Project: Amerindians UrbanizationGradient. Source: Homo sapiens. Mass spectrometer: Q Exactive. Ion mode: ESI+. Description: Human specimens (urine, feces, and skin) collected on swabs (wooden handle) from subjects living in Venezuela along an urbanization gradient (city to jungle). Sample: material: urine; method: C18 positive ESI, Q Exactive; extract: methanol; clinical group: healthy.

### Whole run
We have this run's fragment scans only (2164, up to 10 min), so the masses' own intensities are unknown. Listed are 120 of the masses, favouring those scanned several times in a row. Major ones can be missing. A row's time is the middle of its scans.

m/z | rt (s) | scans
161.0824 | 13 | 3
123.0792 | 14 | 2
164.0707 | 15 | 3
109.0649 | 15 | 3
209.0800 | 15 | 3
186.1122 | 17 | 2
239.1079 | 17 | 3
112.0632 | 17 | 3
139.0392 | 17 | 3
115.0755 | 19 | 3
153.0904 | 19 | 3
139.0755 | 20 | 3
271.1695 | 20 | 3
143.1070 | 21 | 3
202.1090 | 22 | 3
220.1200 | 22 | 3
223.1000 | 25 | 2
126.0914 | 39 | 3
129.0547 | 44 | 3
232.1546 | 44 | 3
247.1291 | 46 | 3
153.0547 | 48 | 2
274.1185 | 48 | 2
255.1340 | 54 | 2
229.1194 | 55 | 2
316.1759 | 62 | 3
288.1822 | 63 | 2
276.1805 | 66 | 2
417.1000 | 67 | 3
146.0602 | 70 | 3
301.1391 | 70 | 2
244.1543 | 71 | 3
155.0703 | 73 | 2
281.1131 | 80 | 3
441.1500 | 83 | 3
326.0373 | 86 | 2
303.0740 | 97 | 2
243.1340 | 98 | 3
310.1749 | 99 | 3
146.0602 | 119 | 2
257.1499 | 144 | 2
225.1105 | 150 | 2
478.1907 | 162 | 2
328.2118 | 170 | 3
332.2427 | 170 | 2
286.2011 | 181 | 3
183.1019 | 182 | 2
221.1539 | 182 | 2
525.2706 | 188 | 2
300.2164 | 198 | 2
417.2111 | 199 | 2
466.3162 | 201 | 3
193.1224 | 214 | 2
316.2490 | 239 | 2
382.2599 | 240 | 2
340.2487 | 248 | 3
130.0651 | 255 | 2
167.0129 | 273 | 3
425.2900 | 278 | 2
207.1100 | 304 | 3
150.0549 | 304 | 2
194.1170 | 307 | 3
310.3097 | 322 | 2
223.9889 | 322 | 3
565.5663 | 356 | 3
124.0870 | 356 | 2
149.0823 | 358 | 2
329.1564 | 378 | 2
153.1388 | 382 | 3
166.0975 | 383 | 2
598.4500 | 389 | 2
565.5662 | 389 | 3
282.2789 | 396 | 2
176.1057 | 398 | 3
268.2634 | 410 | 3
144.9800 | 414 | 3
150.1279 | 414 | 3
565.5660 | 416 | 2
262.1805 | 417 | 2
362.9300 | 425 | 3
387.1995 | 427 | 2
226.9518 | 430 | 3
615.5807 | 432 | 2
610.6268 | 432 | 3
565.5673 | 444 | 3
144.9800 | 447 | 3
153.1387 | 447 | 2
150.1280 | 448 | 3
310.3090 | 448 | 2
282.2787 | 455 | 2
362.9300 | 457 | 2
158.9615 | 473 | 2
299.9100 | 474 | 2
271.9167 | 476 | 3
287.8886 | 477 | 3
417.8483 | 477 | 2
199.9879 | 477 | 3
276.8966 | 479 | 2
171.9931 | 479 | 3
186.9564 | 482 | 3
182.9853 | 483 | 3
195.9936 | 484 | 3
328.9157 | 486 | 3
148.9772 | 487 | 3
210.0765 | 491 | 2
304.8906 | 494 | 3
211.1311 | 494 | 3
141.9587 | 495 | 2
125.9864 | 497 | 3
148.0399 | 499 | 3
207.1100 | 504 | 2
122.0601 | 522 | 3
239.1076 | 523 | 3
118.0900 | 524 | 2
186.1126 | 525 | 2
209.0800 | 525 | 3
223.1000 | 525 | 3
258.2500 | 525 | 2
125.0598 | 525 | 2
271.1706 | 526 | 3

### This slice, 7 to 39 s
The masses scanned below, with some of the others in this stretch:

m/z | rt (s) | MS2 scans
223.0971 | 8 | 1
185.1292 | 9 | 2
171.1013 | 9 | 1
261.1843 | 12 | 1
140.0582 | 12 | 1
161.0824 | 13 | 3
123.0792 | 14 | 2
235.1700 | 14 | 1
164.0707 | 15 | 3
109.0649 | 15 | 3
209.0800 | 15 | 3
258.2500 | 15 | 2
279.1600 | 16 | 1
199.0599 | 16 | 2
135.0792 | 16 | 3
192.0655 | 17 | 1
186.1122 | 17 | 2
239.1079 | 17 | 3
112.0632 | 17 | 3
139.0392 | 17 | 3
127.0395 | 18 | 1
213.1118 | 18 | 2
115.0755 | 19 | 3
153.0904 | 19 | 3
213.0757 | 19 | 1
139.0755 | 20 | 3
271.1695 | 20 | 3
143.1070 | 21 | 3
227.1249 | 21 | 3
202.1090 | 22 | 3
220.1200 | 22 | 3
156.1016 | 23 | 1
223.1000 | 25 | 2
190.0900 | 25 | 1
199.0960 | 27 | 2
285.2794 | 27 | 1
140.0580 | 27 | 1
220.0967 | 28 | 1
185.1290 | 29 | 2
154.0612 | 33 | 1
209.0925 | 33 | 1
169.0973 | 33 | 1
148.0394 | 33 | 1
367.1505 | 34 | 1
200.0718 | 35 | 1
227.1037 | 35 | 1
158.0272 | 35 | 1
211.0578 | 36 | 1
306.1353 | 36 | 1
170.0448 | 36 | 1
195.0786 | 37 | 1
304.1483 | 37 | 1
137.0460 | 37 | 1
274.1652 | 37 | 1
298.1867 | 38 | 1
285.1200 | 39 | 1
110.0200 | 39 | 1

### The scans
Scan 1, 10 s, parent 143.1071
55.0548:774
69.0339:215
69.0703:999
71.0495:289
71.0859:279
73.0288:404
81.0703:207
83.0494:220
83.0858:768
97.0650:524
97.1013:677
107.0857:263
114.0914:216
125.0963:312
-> Ion C8H15O2+, likely [M+H]+ of C8H14O2; structure open. Estimated probability 0.80.
Possible structures for C8H14O2 [M+H]+ (probability):
  CCCC1CCCC(=O)O1 10%
  something else 90%
Peaks:
  55.0548: C4H7+ (C4H8O2 lost)
  69.0339: C4H5O+ (C4H10O lost)
  69.0703: C5H9+ (C3H6O2 lost)
  71.0495: C4H7O+ (C4H8O lost)
  71.0859: C5H11+ (C3H4O2 lost)
  73.0288: C3H5O2+ (C5H10 lost)
  81.0703: C6H9+ (C2H6O2 lost)
  83.0494: C5H7O+ (C3H8O lost)
  83.0858: C6H11+ (C2H4O2 lost)
  97.0650: C6H9O+ (C2H6O lost)
  97.1013: C7H13+ (CH2O2 lost)
  107.0857: C8H11+ (2 H2O lost)
  125.0963: C8H13O+ (H2O lost)

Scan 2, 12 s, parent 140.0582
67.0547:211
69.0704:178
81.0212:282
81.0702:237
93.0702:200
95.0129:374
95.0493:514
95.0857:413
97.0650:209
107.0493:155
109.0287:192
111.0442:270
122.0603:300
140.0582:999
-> Small ions: 111.0442 C6H7O2+, 109.0287 C6H5O2+, 95.0493 C6H7O+, 95.0129 C5H3O2+, 67.0547 C5H7+.

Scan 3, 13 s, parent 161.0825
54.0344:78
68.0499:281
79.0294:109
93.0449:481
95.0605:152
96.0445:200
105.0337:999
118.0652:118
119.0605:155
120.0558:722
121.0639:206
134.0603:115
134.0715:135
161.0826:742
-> Tentative composition C8H9N4+. Estimated probability 0.78.
Peaks:
  54.0344: C3H4N+
  68.0499: C4H6N+ (C4H3N3 lost)
  79.0294: C4H3N2+ (C4H6N2 lost)
  93.0449: C5H5N2+ (C3H4N2 lost)
  95.0605: C5H7N2+ (C3H2N2 lost)
  119.0605: C7H7N2+ (CH2N2 lost)
  120.0558: C6H6N3+ (C2H3N lost)
  121.0639: C6H7N3+•
  134.0715: C7H8N3+ (HCN lost)
  161.0826: precursor

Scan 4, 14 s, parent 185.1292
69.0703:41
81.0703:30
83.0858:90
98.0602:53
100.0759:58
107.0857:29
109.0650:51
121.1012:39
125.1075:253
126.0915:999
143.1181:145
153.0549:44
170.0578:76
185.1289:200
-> Ion C9H17N2O2+, likely [M+H]+ of C9H16N2O2; structure open. Estimated probability 0.81.
Possible structures for C9H16N2O2 [M+H]+ (probability):
  N-[3-(2-oxopyrrolidin-1-yl)propyl]acetamide, CC(=O)NCCCN1CCCC1=O 36%
  something else 64%
Peaks:
  69.0703: C5H9+
  83.0858: C6H11+
  98.0602: C5H8NO+ (C4H9NO lost)
  100.0759: C5H10NO+ (C4H7NO lost)
  109.0650: C7H9O+ (C2H8N2O lost)
  125.1075: C7H13N2+ (C2H4O2 lost)
  126.0915: C7H12NO+ (C2H5NO lost)
  143.1181: C7H15N2O+ (C2H2O lost)
  185.1289: precursor

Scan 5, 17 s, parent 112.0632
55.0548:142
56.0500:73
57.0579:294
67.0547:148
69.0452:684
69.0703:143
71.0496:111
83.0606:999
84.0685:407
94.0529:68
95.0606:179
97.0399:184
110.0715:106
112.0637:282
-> Mass differences fit CO to 84.0685. Small ions: 97.0399 C4H5N2O+, 95.0606 C5H7N2+, 83.0606 C4H7N2+, 71.0496 C4H7O+, 69.0452 C3H5N2+, 67.0547 C5H7+, 56.0500 C3H6N+, 55.0548 C4H7+.

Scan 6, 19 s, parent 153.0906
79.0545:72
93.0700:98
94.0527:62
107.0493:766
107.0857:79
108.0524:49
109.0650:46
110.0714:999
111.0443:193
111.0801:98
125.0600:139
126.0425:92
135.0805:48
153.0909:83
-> The ion is C9H13O2+. Estimated probability 0.92.
Peaks:
  79.0545: C6H7+ (C3H6O2 lost)
  93.0700: C7H9+ (C2H4O2 lost)
  107.0493: C7H7O+ (C2H6O lost)
  107.0857: C8H11+ (CH2O2 lost)
  109.0650: C7H9O+ (C2H4O lost)
  111.0443: C6H7O2+ (C3H6 lost)
  111.0801: C7H11O+ (C2H2O lost)
  125.0600: C7H9O2+ (C2H4 lost)
  135.0805: C9H11O+ (H2O lost)
  153.0909: precursor

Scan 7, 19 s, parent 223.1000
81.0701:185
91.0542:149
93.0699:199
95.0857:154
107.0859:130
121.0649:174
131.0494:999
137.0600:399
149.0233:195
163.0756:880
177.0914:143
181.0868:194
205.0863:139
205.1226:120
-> Small ions: 107.0859 C8H11+, 95.0857 C7H11+, 93.0699 C7H9+, 91.0542 C7H7+, 81.0701 C6H9+.

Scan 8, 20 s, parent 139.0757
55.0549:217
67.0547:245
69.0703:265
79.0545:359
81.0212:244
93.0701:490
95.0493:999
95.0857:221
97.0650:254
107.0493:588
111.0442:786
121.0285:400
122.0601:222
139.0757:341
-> Ion C8H11O2+, likely [M+H]+ of C8H10O2; structure open. Estimated probability 0.89.
Peaks:
  55.0549: C4H7+ (C4H4O2 lost)
  67.0547: C5H7+ (C3H4O2 lost)
  69.0703: C5H9+ (C3H2O2 lost)
  79.0545: C6H7+ (C2H4O2 lost)
  93.0701: C7H9+ (CH2O2 lost)
  95.0493: C6H7O+ (C2H4O lost)
  95.0857: C7H11+ (CO2 lost)
  97.0650: C6H9O+ (C2H2O lost)
  107.0493: C7H7O+ (CH4O lost)
  111.0442: C6H7O2+ (C2H4 lost)
  139.0757: precursor

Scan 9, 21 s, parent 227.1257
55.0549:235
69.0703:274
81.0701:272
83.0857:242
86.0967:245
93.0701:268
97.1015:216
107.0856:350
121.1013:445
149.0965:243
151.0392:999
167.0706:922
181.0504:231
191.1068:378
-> Small ions: 97.1015 C7H13+, 86.0967 C5H12N+, 83.0857 C6H11+, 69.0703 C5H9+, 55.0549 C4H7+. Commonly read as 86.0967 (leucine or isoleucine immonium), though other structures fit.

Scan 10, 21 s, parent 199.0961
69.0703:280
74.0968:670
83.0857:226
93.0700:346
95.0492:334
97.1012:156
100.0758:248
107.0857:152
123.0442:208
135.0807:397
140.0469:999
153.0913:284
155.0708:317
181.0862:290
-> Ion C10H15O4+, likely [M+H]+ of C10H14O4; structure open. Estimated probability 0.80.
Peaks:
  69.0703: C5H9+
  83.0857: C6H11+
  93.0700: C7H9+
  95.0492: C6H7O+
  97.1012: C7H13+
  107.0857: C8H11+ (C2H4O4 lost)
  123.0442: C7H7O2+ (C3H8O2 lost)
  135.0807: C9H11O+ (CH2O2 + H2O lost)
  140.0469: C7H8O3+•
  153.0913: C9H13O2+ (CH2O2 lost)
  155.0708: C8H11O3+ (C2H4O lost)
  181.0862: C10H13O3+ (H2O lost)

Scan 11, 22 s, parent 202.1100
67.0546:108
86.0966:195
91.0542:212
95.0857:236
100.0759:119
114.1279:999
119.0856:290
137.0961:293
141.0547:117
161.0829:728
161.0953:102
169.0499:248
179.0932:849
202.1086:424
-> The ion is C10H12N5+. This scan alone may not settle the call.

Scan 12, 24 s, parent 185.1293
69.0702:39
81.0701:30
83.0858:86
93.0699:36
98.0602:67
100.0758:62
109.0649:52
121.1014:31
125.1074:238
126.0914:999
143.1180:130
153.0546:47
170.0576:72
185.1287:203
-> Ion C9H17N2O2+, likely [M+H]+ of C9H16N2O2; structure open. Estimated probability 0.81.
Possible structures for C9H16N2O2 [M+H]+ (probability):
  N-[3-(2-oxopyrrolidin-1-yl)propyl]acetamide, CC(=O)NCCCN1CCCC1=O 36%
  something else 64%
Peaks:
  83.0858: C6H11+
  98.0602: C5H8NO+ (C4H9NO lost)
  100.0758: C5H10NO+ (C4H7NO lost)
  109.0649: C7H9O+ (C2H8N2O lost)
  125.1074: C7H13N2+ (C2H4O2 lost)
  126.0914: C7H12NO+ (C2H5NO lost)
  143.1180: C7H15N2O+ (C2H2O lost)
  185.1287: precursor

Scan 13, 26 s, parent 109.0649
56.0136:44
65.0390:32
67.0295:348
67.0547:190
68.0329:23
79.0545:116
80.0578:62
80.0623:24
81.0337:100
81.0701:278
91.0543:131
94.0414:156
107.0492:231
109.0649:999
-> Ion C7H9O+, likely [M+H]+ of C7H8O; structure open. Estimated probability 0.97.
Possible structures for C7H8O [M+H]+ (probability):
  Benzyl alcohol, OCc1ccccc1 6%
  p-cresol, Cc1ccc(O)cc1 4%
  O-Cresol, Cc1ccccc1O 4%
  something else 86%
Peaks:
  65.0390: C5H5+ (C2H4O lost)
  67.0547: C5H7+ (C2H2O lost)
  79.0545: C6H7+ (CH2O lost)
  81.0337: C5H5O+ (C2H4 lost)
  81.0701: C6H9+ (CO lost)
  91.0543: C7H7+ (H2O lost)
  94.0414: C6H6O+•
  109.0649: precursor

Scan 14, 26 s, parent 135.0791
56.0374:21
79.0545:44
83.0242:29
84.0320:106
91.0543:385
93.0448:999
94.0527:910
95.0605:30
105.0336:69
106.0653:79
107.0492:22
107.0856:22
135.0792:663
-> Small ions: 106.0653 C7H8N+, 93.0448 C5H5N2+, 91.0543 C7H7+. Commonly read as 91.0543 (benzyl or tropylium), though other structures fit.

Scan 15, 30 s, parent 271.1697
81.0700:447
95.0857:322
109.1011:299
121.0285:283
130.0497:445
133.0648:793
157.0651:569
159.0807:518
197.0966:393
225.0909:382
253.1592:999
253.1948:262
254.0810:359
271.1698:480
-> Tentative composition C18H23O2+. Estimated probability 0.79.
Peaks:
  81.0700: C6H9+
  95.0857: C7H11+
  109.1011: C8H13+
  121.0285: C7H5O2+
  133.0648: C9H9O+
  157.0651: C11H9O+
  159.0807: C11H11O+
  197.0966: C14H13O+ (C4H10O lost)
  253.1592: C18H21O+ (H2O lost)
  271.1698: precursor

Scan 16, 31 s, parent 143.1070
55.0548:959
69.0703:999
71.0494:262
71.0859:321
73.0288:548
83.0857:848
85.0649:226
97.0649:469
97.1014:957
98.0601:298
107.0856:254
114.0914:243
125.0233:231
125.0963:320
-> Ion C8H15O2+, likely [M+H]+ of C8H14O2; structure open. Estimated probability 0.80.
Possible structures for C8H14O2 [M+H]+ (probability):
  CCCC1CCCC(=O)O1 10%
  something else 90%
Peaks:
  55.0548: C4H7+ (C4H8O2 lost)
  69.0703: C5H9+ (C3H6O2 lost)
  71.0494: C4H7O+ (C4H8O lost)
  71.0859: C5H11+ (C3H4O2 lost)
  73.0288: C3H5O2+ (C5H10 lost)
  83.0857: C6H11+ (C2H4O2 lost)
  85.0649: C5H9O+ (C3H6O lost)
  97.0649: C6H9O+ (C2H6O lost)
  97.1014: C7H13+ (CH2O2 lost)
  107.0856: C8H11+ (2 H2O lost)
  125.0963: C8H13O+ (H2O lost)

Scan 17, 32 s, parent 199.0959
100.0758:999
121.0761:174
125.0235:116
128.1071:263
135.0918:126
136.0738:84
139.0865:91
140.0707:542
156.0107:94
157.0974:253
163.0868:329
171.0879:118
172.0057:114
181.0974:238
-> The ion is C10H15O4+. This scan alone may not settle the call. Much of the strong signal is not assigned to this ion.

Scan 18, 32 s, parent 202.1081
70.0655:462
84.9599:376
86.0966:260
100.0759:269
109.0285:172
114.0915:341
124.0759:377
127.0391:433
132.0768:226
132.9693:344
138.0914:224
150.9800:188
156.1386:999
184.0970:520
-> Tentative composition C9H16NO4+. Estimated probability 0.57.
Peaks:
  70.0655: C4H8N+
  86.0966: C5H12N+
  100.0759: C5H10NO+
  109.0285: C6H5O2+
  114.0915: C6H12NO+ (C3H4O3 lost)
  124.0759: C7H10NO+ (C2H6O3 lost)
  127.0391: C6H7O3+ (C3H9NO lost)
  138.0914: C8H12NO+ (CH2O2 + H2O lost)
  184.0970: C9H14NO3+ (H2O lost)

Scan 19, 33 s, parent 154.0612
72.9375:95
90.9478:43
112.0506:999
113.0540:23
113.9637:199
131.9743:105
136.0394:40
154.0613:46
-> [M+H]+ of C6H7N3O2; best candidate, uncertain: N-(2-oxo-1H-pyrimidin-6-yl)acetamide, CC(=O)Nc1ccnc(=O)[nH]1. Estimated probability 0.50.
Possible structures for C6H7N3O2 [M+H]+ (probability):
  N-(2-oxo-1H-pyrimidin-6-yl)acetamide, CC(=O)Nc1ccnc(=O)[nH]1 50%
  something else 50%
Peaks:
  112.0506: C4H6N3O+ (C2H2O lost)
  154.0613: precursor

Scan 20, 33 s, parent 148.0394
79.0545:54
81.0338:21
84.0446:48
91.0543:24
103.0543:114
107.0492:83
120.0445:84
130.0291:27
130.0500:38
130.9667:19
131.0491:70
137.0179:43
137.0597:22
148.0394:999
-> Ion C8H6NO2+, likely [M+H]+ of C8H5NO2; structure open.

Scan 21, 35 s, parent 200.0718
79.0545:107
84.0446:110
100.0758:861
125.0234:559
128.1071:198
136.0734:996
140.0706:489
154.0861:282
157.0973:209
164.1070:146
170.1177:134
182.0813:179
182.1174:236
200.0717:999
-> Ion C7H15NNaO2S+, likely [M+Na]+ of C7H15NO2S; structure open. This ion alone may not settle the call. Estimated probability 0.89.
Peaks:
  79.0545: C6H7+
  84.0446: C4H6NO+
  100.0758: C5H10NO+ (C2H5NaOS lost)
  128.1071: C7H14NO+ (HNaOS lost)
  136.0734: C6H11NNaO+ (CH4OS lost)
  200.0717: precursor

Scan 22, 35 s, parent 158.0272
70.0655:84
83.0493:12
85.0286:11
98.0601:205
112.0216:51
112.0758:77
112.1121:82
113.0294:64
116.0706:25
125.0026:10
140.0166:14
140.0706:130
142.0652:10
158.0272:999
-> Tentative composition C6H8NO2S+. Estimated probability 0.66.
Possible structures for C6H7NO2S [M+H]+ (probability):
  Cc1ncsc1CC(=O)O 21%
  something else 79%
Peaks:
  70.0655: C4H8N+ (C2O2S lost)
  83.0493: C5H7O+ (CHNOS lost)
  85.0286: C4H5O2+ (C2H3NS lost)
  98.0601: C5H8NO+ (COS lost)
  112.0216: C5H6NS+ (CH2O2 lost)
  140.0166: C6H6NOS+ (H2O lost)
  158.0272: precursor

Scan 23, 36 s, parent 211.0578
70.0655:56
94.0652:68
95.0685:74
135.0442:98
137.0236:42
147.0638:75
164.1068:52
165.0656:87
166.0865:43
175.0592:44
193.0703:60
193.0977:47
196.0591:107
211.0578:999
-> No annotation.

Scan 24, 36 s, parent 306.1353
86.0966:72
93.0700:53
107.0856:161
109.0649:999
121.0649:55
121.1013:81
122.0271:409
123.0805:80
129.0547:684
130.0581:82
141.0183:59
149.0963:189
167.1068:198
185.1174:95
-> Tentative composition C16H21ClN3O+. The call may need more than this one scan. Estimated probability 0.68.
Possible structures for C16H20ClN3O [M+H]+ (probability):
  CC(=O)NCCCC(C)Nc1ccnc2cc(Cl)ccc12 15%
  something else 85%
Peaks:
  86.0966: C5H12N+
  93.0700: C7H9+
  107.0856: C8H11+
  109.0649: C7H9O+
  121.0649: C8H9O+
  121.1013: C9H13+
  123.0805: C8H11O+
  149.0963: C10H13O+

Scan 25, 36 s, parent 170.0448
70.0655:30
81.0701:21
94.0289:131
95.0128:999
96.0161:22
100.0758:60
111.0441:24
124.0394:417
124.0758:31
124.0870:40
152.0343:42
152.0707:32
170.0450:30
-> Likely N-(2-furoyl)glycine, O=C(O)CNC(=O)c1ccco1 (C7H7NO4, [M+H]+). Estimated probability 0.81.
Possible structures for C7H7NO4 [M+H]+ (probability):
  N-(2-furoyl)glycine, O=C(O)CNC(=O)c1ccco1 81%
  something else 19%
Peaks:
  94.0289: C5H4NO+ (C2H4O3 lost)
  95.0128: C5H3O2+ (piece *C(=O)c1ccco1)
  124.0394: C6H6NO2+ (CH2O2 lost)
  152.0343: C7H6NO3+ (H2O lost)
  170.0450: precursor

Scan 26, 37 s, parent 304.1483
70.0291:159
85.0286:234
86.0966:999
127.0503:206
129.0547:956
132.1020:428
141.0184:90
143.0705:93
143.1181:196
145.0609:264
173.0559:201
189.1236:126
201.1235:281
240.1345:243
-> Small ions: 86.0966 C5H12N+, 85.0286 C4H5O2+, 70.0291 C3H4NO+. Commonly read as 86.0966 (leucine or isoleucine immonium), though other structures fit.

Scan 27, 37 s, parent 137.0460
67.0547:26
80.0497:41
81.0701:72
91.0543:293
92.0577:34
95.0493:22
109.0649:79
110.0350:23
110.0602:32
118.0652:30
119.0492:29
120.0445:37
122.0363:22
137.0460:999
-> Ion C5H5N4O+, likely [M+H]+ of C5H4N4O; structure open.

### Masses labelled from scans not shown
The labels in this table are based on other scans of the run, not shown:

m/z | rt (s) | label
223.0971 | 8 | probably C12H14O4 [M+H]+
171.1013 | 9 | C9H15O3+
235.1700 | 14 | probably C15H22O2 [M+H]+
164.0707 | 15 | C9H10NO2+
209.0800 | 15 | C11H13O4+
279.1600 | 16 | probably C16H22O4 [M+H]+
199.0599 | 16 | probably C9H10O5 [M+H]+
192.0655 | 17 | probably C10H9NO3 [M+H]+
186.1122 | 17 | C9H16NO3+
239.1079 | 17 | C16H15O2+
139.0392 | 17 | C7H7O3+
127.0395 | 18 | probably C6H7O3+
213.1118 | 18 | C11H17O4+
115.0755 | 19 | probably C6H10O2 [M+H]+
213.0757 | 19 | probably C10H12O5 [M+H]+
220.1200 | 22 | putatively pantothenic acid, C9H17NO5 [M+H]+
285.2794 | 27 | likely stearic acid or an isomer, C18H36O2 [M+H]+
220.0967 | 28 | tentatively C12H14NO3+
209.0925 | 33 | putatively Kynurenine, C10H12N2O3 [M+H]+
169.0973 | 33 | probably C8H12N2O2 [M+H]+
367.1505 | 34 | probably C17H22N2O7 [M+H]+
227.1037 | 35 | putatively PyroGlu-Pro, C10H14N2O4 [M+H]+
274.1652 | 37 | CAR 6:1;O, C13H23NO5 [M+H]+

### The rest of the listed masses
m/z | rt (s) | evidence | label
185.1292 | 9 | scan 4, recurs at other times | probably C9H16N2O2 [M+H]+ (perhaps background, or a peak's tail)
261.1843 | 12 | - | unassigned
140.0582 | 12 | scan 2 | unassigned
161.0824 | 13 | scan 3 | tentatively C8H9N4+
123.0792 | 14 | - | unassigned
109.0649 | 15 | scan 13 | probably C7H8O [M+H]+
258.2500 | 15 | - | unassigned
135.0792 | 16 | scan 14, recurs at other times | unassigned (perhaps background, or a peak's tail)
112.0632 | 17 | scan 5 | unassigned
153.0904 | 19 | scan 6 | C9H13O2+
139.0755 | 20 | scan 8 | probably C8H10O2 [M+H]+
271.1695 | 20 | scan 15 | tentatively C18H23O2+
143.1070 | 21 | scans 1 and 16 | probably C8H14O2 [M+H]+
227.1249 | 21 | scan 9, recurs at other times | unassigned (perhaps background, or a peak's tail)
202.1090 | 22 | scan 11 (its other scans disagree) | probably C10H12N5+
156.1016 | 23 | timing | probably [M+NH4]+ of the molecule that gives 139.0755 (C8H10O2)
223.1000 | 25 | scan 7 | unassigned
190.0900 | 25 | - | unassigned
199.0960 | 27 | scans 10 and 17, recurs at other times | probably C10H14O4 [M+H]+ (perhaps background, or a peak's tail)
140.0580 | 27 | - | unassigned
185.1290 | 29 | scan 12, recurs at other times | probably C9H16N2O2 [M+H]+ (perhaps background, or a peak's tail)
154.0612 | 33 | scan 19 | tentatively N-(2-oxo-1H-pyrimidin-6-yl)acetamide, C6H7N3O2 [M+H]+
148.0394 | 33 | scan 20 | probably C8H5NO2 [M+H]+
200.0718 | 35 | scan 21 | probably C7H15NO2S [M+Na]+
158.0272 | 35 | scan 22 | tentatively C6H8NO2S+
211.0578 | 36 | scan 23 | unassigned
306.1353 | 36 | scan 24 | tentatively C16H21ClN3O+
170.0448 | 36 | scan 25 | likely N-(2-furoyl)glycine, C7H7NO4 [M+H]+
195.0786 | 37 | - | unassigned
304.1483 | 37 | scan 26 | unassigned
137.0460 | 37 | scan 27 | probably C5H4N4O [M+H]+
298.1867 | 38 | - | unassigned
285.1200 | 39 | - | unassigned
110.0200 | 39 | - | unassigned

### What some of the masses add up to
- At 20 s, 2 masses probably come from one molecule, C8H10O2: 139.0755 [M+H]+ and 156.1016 [M+NH4]+.